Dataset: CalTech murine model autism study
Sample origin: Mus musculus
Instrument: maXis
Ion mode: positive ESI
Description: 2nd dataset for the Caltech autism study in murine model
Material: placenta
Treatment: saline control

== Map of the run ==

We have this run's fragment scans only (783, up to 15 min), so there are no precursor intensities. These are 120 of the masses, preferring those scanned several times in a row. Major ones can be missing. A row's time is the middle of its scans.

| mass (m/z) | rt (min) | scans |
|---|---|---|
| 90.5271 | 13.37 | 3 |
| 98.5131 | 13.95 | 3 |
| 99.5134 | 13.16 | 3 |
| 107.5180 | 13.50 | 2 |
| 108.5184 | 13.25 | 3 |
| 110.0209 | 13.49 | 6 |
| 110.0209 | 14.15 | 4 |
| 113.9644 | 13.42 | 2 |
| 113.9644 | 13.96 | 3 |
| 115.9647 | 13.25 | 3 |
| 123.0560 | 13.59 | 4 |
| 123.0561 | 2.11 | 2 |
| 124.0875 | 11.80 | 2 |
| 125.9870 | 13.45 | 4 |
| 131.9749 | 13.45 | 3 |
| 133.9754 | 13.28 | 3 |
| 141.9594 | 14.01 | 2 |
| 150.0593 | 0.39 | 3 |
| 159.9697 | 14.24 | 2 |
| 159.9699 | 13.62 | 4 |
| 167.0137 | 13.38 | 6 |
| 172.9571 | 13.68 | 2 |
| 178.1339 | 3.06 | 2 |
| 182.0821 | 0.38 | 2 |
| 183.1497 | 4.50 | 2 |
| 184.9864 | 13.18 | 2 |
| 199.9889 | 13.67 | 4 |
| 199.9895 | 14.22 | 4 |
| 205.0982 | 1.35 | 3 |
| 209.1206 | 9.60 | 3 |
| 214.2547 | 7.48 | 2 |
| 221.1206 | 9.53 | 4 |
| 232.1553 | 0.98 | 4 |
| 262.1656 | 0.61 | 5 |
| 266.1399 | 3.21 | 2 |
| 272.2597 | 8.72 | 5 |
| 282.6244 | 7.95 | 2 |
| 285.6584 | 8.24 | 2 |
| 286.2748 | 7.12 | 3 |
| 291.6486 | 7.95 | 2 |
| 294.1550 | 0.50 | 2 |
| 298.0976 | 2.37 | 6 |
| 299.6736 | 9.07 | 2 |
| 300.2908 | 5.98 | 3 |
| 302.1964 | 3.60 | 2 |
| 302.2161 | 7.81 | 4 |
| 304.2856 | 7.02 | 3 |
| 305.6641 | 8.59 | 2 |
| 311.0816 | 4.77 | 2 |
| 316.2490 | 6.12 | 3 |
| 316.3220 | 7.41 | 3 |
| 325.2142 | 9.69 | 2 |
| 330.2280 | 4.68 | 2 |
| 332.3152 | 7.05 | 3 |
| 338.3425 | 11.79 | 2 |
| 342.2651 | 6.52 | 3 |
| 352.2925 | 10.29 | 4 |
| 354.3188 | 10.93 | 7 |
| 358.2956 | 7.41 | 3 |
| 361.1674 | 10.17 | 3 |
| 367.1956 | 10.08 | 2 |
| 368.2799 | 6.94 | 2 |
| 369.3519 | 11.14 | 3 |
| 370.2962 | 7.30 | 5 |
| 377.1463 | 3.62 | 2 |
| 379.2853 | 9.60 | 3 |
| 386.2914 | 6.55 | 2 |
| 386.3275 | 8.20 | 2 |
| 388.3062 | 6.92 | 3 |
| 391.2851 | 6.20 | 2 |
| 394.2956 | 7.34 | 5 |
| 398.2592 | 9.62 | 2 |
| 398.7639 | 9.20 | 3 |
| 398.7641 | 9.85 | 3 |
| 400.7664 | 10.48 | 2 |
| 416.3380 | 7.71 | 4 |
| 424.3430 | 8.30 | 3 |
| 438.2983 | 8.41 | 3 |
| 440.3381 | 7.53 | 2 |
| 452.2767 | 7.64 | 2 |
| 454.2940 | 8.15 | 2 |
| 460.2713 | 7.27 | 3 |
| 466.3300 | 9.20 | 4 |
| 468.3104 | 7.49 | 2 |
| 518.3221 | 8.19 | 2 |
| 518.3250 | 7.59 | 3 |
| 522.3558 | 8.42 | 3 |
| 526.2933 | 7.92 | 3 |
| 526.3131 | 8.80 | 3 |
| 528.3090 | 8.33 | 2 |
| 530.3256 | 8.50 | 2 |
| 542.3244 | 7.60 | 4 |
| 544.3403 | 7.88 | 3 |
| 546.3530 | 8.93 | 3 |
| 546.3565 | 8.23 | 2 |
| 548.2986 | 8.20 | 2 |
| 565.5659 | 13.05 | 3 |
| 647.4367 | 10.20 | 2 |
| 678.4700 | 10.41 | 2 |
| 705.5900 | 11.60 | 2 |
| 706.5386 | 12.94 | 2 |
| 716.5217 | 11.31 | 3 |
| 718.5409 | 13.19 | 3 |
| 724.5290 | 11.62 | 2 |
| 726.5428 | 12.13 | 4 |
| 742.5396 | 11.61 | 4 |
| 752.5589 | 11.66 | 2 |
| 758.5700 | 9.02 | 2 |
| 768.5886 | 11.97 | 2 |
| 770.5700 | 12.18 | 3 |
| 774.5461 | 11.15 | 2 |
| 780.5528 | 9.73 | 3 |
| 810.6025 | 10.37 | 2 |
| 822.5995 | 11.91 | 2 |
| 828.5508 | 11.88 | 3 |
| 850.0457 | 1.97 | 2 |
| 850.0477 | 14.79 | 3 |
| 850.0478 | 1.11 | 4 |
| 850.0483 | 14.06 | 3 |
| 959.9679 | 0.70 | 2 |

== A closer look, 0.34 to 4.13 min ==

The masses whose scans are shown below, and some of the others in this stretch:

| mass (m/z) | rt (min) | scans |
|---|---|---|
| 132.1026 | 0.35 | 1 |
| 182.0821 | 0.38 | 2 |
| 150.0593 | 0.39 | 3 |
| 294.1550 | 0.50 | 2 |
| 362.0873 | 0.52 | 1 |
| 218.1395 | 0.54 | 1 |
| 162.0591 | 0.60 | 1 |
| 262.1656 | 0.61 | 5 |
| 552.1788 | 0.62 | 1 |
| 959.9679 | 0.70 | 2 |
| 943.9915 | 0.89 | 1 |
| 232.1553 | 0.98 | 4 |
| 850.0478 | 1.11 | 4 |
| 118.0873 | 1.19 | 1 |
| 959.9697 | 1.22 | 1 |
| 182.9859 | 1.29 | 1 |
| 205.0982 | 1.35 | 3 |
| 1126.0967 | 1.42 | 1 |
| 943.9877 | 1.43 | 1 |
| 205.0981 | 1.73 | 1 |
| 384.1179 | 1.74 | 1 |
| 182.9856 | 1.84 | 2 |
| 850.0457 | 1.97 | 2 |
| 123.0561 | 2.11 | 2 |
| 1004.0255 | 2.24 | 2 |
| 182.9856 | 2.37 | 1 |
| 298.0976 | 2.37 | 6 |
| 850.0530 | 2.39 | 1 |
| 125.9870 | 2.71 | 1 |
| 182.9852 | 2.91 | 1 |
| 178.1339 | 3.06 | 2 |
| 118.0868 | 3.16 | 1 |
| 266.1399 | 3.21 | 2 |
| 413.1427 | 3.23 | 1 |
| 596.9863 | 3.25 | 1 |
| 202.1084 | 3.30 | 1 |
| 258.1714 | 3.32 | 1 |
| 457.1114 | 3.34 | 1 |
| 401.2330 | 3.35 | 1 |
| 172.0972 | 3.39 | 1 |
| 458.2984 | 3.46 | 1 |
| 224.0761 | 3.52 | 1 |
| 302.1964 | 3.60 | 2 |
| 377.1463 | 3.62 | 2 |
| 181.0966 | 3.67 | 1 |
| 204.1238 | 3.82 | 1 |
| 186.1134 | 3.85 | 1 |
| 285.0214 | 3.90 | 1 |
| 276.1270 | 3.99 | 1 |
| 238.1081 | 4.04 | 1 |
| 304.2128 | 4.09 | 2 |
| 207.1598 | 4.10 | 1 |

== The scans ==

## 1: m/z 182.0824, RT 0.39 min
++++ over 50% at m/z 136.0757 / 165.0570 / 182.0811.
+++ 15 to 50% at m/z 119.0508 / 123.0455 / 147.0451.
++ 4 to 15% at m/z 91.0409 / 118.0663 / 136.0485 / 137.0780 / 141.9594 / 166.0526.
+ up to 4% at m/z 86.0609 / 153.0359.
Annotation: Fragment formulas: 136.0757 C8H10NO+, 123.0455 C7H7O2+. [M+H]+ of Tyrosine (C9H11NO3); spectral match. NC(Cc1ccc(O)cc1)C(=O)O. (Organic acids and derivatives > Carboxylic acids and derivatives)

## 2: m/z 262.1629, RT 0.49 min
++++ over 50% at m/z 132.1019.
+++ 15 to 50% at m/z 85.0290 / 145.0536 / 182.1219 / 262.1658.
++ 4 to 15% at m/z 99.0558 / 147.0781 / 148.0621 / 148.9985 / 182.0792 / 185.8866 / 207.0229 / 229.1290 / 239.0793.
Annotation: Fragments with one fitting formula: 99.0558 C4H7N2O+. Formula: undetermined. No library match.

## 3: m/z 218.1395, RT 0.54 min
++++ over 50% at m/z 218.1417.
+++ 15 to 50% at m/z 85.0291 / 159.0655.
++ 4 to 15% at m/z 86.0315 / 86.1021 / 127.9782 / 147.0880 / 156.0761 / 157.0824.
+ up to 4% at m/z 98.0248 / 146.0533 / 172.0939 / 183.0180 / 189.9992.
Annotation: Precursor loses C3H9N to 159.0655. Fragments with one fitting formula: 85.0291 C4H5O2+. Tentative formulas, best first: C10H20NO4+, score 0.30. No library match.

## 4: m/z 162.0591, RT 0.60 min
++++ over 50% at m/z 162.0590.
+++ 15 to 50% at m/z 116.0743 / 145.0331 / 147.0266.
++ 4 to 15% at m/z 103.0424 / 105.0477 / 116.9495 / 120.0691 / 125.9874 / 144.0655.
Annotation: Precursor loses NH3 to 145.0331. Tentative composition C6H12NO2S+.

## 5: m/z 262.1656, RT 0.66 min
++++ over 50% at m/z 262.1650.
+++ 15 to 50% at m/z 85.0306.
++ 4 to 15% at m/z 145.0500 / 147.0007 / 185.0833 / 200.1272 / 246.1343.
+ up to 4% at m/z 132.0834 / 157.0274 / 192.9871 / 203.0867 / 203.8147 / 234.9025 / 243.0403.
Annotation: Peaks explained: 246.1343 C11H20NO5+, 145.0500 C6H9O4+. Tentative composition C12H24NO5+.

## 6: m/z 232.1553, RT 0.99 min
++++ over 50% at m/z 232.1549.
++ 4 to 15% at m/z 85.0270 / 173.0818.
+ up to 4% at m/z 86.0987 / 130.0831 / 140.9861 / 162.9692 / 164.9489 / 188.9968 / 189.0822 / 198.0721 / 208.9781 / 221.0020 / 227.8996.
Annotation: Precursor loses C3H9N to 173.0818. Tentative composition C11H22NO4+.

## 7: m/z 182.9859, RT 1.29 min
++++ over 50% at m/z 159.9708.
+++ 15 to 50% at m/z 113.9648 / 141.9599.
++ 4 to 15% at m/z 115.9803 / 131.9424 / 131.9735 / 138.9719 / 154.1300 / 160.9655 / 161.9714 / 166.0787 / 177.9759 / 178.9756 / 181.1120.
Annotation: Likely inorganic or metal-containing ion.

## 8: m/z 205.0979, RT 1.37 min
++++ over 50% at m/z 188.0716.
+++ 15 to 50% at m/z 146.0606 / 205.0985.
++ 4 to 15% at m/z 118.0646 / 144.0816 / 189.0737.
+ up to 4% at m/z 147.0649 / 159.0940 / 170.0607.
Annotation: Assigned ions: 188.0716 C11H10NO2+, 146.0606 C9H8NO+, 144.0816 C10H10N+. Tryptophan, C11H12N2O2, [M+H]+, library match (level 2). SMILES NC(Cc1c[nH]c2ccccc12)C(=O)O The isomer O=C(O)CNCc1c[nH]c2ccccc12 fits about as well. Compound class: Organoheterocyclic compounds / Indoles and derivatives.

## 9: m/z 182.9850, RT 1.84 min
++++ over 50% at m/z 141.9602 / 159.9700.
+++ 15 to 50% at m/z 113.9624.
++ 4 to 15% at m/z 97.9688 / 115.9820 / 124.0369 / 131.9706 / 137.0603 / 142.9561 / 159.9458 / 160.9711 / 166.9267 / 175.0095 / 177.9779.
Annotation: Likely inorganic or metal-containing ion.

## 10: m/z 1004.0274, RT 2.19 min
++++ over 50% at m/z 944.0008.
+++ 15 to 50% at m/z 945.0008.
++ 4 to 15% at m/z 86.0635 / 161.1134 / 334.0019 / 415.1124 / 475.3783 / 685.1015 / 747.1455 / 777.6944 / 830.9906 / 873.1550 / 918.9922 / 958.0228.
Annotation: Precursor loses CH2O2 to 958.0228. Formula: undetermined. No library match.

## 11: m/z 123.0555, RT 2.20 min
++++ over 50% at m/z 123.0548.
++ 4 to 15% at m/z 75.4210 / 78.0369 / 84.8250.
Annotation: Tentative composition C6H7N2O+. A better scan would help confirm this.

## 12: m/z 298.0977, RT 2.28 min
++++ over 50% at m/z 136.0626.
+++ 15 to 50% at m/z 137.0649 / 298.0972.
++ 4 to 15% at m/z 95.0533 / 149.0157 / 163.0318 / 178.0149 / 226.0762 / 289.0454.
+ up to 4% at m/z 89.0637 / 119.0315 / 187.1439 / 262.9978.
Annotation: Assigned product ions: 226.0762 C8H12N5OS+, 136.0626 C5H6N5+. [M+H]+ of C11H15N5O3S; a weak lead is 5'-methylthioadenosine, CSCC1OC(n2cnc3c(N)ncnc32)C(O)C1O or something close to it.
Ranked candidates for C11H15N5O3S [M+H]+:
5'-methylthioadenosine, CSCC1OC(n2cnc3c(N)ncnc32)C(O)C1O: 0.35
none of these: 0.65

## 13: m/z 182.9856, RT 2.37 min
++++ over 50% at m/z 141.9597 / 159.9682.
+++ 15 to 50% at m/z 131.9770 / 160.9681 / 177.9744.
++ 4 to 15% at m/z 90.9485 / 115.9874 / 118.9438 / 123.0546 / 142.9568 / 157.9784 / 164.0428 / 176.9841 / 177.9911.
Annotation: Likely inorganic or metal-containing ion.

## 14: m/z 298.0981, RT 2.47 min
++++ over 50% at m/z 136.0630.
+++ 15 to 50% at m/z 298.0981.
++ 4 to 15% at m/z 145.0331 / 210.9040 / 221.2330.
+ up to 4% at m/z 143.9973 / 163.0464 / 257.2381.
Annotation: Assigned ions: 145.0331 C6H9O2S+, 136.0630 C5H6N5+. [M+H]+ of C11H15N5O3S: 5'-methylthioadenosine, CSCC1OC(n2cnc3c(N)ncnc32)C(O)C1O, or an isomer much like it. Likely class: 5'-deoxyribonucleosides.
Ranked candidates for C11H15N5O3S [M+H]+:
5'-methylthioadenosine, CSCC1OC(n2cnc3c(N)ncnc32)C(O)C1O: 0.46
none of these: 0.54

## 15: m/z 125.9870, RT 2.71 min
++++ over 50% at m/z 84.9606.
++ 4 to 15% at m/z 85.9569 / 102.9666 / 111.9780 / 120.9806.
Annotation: Likely inorganic or metal-containing ion.

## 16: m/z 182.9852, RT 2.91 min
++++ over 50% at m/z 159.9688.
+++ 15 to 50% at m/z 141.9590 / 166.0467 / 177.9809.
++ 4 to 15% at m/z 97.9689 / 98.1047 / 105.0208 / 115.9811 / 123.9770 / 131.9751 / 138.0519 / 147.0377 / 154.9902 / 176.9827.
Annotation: Likely inorganic or metal-containing ion.

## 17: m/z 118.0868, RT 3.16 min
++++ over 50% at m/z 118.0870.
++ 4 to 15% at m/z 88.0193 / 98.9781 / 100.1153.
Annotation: Tentative composition C5H12NO2+.

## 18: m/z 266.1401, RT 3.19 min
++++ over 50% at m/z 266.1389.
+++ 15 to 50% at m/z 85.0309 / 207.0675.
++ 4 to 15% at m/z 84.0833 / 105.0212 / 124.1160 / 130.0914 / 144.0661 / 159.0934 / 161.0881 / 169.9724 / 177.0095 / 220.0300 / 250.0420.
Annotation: Precursor loses C3H9N to 207.0675. Ion formula C14H20NO4+; adduct and structure open. A better scan would help confirm this.

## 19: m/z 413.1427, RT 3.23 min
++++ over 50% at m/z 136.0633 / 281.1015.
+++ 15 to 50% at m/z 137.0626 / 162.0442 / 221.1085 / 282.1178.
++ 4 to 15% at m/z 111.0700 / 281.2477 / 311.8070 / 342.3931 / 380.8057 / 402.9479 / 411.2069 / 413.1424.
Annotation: Precursor loses C5H8O4 to 281.1015. [M+H]+ of C15H20N6O8; probably N6-Threonylcarbamoyladenosine, CC(O)C(NC(=O)Nc1ncnc2c1ncn2C1OC(CO)C(O)C1O)C(=O)O or a near isomer. Likely class: Purine nucleosides.
Ranked candidates for C15H20N6O8 [M+H]+:
N6-Threonylcarbamoyladenosine, CC(O)C(NC(=O)Nc1ncnc2c1ncn2C1OC(CO)C(O)C1O)C(=O)O: 0.47
CC(O)C(NC(=O)Nc1ncnc2c1ncn2C1(CO)OCC(O)C1O)C(=O)O: 0.06
CC(O)C(NC(=O)Nc1ncnc2c1ncn2C1(O)COC(CO)C1O)C(=O)O: 0.06
CC(O)C(N)C(=O)OC(=O)Nc1ncnc2c1ncn2C1OC(CO)C(O)C1O: 0.04
none of these: 0.37

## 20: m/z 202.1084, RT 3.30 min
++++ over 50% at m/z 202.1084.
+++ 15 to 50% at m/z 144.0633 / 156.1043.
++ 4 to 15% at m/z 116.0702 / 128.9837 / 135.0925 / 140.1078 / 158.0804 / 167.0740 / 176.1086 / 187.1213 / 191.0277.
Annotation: Precursor loses CH2O2 to 156.1043. Assigned product ions: 140.1078 C8H14NO+, 116.0702 C5H10NO2+. Tentative composition C9H16NO4+.

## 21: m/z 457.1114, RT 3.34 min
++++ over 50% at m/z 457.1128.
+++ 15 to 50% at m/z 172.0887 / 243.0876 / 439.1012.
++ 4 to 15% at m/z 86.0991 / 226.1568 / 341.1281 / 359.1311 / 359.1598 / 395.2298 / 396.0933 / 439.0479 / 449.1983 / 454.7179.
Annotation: Precursor loses H2O to 439.1012. Fragment formulas: 439.1012 C17H20N4O8P+, 341.1281 C15H22N2O5P+. [M+H]+ of C17H21N4O9P; best candidate, uncertain: flavin mononucleotide, Cc1cc2nc3c(O)nc(=O)nc-3n(CC(O)C(O)C(O)COP(=O)(O)O)c2cc1C.

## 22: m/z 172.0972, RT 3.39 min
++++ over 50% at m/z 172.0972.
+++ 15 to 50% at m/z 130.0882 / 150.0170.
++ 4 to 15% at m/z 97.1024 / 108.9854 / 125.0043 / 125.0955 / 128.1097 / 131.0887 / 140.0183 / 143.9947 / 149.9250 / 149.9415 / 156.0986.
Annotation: Precursor loses C2H2O to 130.0882. Tentative composition C8H14NO3+.

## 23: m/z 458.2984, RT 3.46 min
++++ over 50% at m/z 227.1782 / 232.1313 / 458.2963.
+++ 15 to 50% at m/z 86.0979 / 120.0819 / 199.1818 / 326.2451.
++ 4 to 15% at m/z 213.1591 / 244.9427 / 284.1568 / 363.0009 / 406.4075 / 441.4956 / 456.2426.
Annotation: Fragments with one fitting formula: 120.0819 C8H10N+, 86.0979 C5H12N+. Formula: undetermined. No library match.

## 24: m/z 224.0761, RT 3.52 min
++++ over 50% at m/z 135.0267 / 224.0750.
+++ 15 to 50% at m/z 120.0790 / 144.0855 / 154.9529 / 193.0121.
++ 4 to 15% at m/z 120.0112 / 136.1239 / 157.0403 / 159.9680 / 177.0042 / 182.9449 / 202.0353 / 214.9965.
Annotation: Formula: undetermined. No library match.

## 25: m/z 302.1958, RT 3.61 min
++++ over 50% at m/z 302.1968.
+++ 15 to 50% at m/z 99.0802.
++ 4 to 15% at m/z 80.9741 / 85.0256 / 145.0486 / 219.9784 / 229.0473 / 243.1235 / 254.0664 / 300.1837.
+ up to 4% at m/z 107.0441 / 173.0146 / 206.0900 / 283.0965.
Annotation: Precursor loses C3H9N to 243.1235. Fragments: 243.1235 C12H19O5+, 99.0802 C6H11O+. Tentative composition C15H28NO5+.

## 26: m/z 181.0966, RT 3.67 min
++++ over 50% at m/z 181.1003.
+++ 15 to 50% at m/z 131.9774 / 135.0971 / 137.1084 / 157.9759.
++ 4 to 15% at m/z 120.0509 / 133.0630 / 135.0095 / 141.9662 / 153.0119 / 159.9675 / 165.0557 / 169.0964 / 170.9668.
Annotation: Precursor loses CO2 to 137.1084. Fragments with one fitting formula: 137.1084 C8H13N2+. Formula: undetermined. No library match.

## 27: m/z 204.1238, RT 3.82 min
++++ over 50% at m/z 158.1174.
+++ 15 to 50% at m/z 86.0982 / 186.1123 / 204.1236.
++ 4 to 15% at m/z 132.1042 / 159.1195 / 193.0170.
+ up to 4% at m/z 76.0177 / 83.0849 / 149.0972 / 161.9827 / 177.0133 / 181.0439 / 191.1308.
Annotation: Tentative composition C9H18NO4+. Another ion of the same compound would help confirm this.

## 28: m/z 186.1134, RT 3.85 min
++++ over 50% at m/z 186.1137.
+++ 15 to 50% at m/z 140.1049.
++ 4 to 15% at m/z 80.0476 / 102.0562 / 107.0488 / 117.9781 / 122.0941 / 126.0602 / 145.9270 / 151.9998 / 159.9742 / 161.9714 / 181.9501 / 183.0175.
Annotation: Fragment formulas: 107.0488 C7H7O+, 102.0562 C4H8NO2+. Tentative composition C9H16NO3+.

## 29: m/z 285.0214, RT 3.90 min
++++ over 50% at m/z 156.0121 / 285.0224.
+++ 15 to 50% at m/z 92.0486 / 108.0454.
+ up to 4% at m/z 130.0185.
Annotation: Likely Sulfachloropyridazine, Nc1ccc(S(=O)(=O)Nc2ccc(Cl)nn2)cc1 (C10H9ClN4O2S, [M+H]+). Likely class: Benzene and substituted derivatives.
Ranked candidates for C10H9ClN4O2S [M+H]+:
Sulfachloropyridazine, Nc1ccc(S(=O)(=O)Nc2ccc(Cl)nn2)cc1: 0.89
Sulfaclozine, Nc1ccc(S(=O)(=O)Nc2cncc(Cl)n2)cc1: 0.04
none of these: 0.07

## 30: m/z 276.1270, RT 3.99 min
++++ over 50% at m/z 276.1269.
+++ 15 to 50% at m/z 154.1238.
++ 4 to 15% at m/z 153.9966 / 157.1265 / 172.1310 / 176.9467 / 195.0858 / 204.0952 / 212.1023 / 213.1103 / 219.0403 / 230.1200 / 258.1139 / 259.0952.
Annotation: Formula: undetermined. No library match.

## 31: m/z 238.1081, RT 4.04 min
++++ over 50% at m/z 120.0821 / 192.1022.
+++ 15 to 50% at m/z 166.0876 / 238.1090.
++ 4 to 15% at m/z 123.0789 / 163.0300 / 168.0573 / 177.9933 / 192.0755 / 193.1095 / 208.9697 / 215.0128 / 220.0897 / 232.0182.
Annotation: Precursor loses CH2O2 to 192.1022. C12H16NO4+; most likely C12H15NO4 as [M+H]+. No structure assigned. Likely class: Carboxylic acids and derivatives. A better scan would help confirm this.
Ranked candidates for C12H15NO4 [M+H]+:
N-lactoyl-phenylalanine, CC(O)C(=O)NC(Cc1ccccc1)C(=O)O: 0.28
none of these: 0.72

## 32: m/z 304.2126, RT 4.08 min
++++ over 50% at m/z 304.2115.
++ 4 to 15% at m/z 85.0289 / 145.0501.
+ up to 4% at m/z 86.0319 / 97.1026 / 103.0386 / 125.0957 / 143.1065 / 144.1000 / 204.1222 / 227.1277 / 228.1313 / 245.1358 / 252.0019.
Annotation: Assigned ions: 227.1277 C12H19O4+, 145.0501 C6H9O4+, 103.0386 C4H7O3+, 85.0289 C4H5O2+. Ion formula C15H30NO5+; adduct and structure open. Likely class: Fatty Acyls.

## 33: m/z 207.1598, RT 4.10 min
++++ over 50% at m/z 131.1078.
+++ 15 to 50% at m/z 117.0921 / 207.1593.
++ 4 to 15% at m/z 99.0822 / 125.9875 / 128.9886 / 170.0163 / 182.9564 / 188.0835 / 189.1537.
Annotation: Tentative composition C10H23O4+. The call may need more than this one scan.
Ranked candidates for C10H22O4 [M+H]+:
COCC(C)OCC(C)OCC(C)O: 0.11
3-[3-(3-methoxypropoxy)propoxy]propan-1-ol, COCCCOCCCOCCCO: 0.03
none of these: 0.86

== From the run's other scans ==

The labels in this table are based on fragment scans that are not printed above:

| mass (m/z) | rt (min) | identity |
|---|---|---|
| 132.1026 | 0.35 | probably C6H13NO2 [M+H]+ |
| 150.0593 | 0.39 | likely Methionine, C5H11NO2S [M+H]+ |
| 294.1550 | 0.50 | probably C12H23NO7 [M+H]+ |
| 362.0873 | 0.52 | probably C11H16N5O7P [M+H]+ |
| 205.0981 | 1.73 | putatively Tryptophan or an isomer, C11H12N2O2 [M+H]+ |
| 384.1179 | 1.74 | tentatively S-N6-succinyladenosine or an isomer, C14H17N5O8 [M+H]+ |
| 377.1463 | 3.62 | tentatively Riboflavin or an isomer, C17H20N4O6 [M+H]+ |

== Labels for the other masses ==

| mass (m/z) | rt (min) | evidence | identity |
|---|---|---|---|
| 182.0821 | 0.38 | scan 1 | putatively Tyrosine, C9H11NO3 [M+H]+ |
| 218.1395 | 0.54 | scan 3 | no label |
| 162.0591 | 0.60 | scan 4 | tentatively C6H12NO2S+ |
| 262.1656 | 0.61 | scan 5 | tentatively C12H24NO5+ |
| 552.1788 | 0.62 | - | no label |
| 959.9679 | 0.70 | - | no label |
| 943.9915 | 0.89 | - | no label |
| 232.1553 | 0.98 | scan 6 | tentatively C11H22NO4+ |
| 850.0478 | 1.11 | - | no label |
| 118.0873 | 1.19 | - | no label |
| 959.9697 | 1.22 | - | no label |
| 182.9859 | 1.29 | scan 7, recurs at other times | probably an inorganic or metal-containing ion (perhaps background, or a peak's tail) |
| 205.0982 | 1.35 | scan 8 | putatively Tryptophan or an isomer, C11H12N2O2 [M+H]+ |
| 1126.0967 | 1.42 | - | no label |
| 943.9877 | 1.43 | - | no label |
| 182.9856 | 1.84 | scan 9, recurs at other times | probably an inorganic or metal-containing ion (perhaps background, or a peak's tail) |
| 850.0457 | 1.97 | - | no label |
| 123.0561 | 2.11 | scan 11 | tentatively C6H7N2O+ |
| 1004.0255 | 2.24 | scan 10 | no label |
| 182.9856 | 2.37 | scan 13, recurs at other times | probably an inorganic or metal-containing ion (perhaps background, or a peak's tail) |
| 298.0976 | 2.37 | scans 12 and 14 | 5'-methylthioadenosine or an isomer, C11H15N5O3S [M+H]+ |
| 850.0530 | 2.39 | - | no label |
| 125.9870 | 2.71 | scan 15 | probably an inorganic or metal-containing ion |
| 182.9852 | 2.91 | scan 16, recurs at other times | probably an inorganic or metal-containing ion (perhaps background, or a peak's tail) |
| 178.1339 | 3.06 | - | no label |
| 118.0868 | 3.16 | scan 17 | tentatively C5H12NO2+ |
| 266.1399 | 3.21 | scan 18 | probably C14H20NO4+ |
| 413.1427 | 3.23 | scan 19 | likely N6-Threonylcarbamoyladenosine or an isomer, C15H20N6O8 [M+H]+ |
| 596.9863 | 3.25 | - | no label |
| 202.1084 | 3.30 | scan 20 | tentatively C9H16NO4+ |
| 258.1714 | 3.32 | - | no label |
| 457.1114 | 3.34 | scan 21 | tentatively flavin mononucleotide, C17H21N4O9P [M+H]+ |
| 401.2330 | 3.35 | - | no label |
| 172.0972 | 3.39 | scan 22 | tentatively C8H14NO3+ |
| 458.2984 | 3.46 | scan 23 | no label |
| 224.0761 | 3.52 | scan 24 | no label |
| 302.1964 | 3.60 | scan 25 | tentatively C15H28NO5+ |
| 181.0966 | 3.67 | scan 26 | no label |
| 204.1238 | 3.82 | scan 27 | tentatively C9H18NO4+ |
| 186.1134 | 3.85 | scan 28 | tentatively C9H16NO3+ |
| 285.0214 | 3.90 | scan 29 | likely Sulfachloropyridazine, C10H9ClN4O2S [M+H]+, often an added standard |
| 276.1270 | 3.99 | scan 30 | no label |
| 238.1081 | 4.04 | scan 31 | probably C12H15NO4 [M+H]+ |
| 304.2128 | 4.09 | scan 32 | C15H30NO5+ |
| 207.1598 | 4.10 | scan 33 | tentatively C10H23O4+ |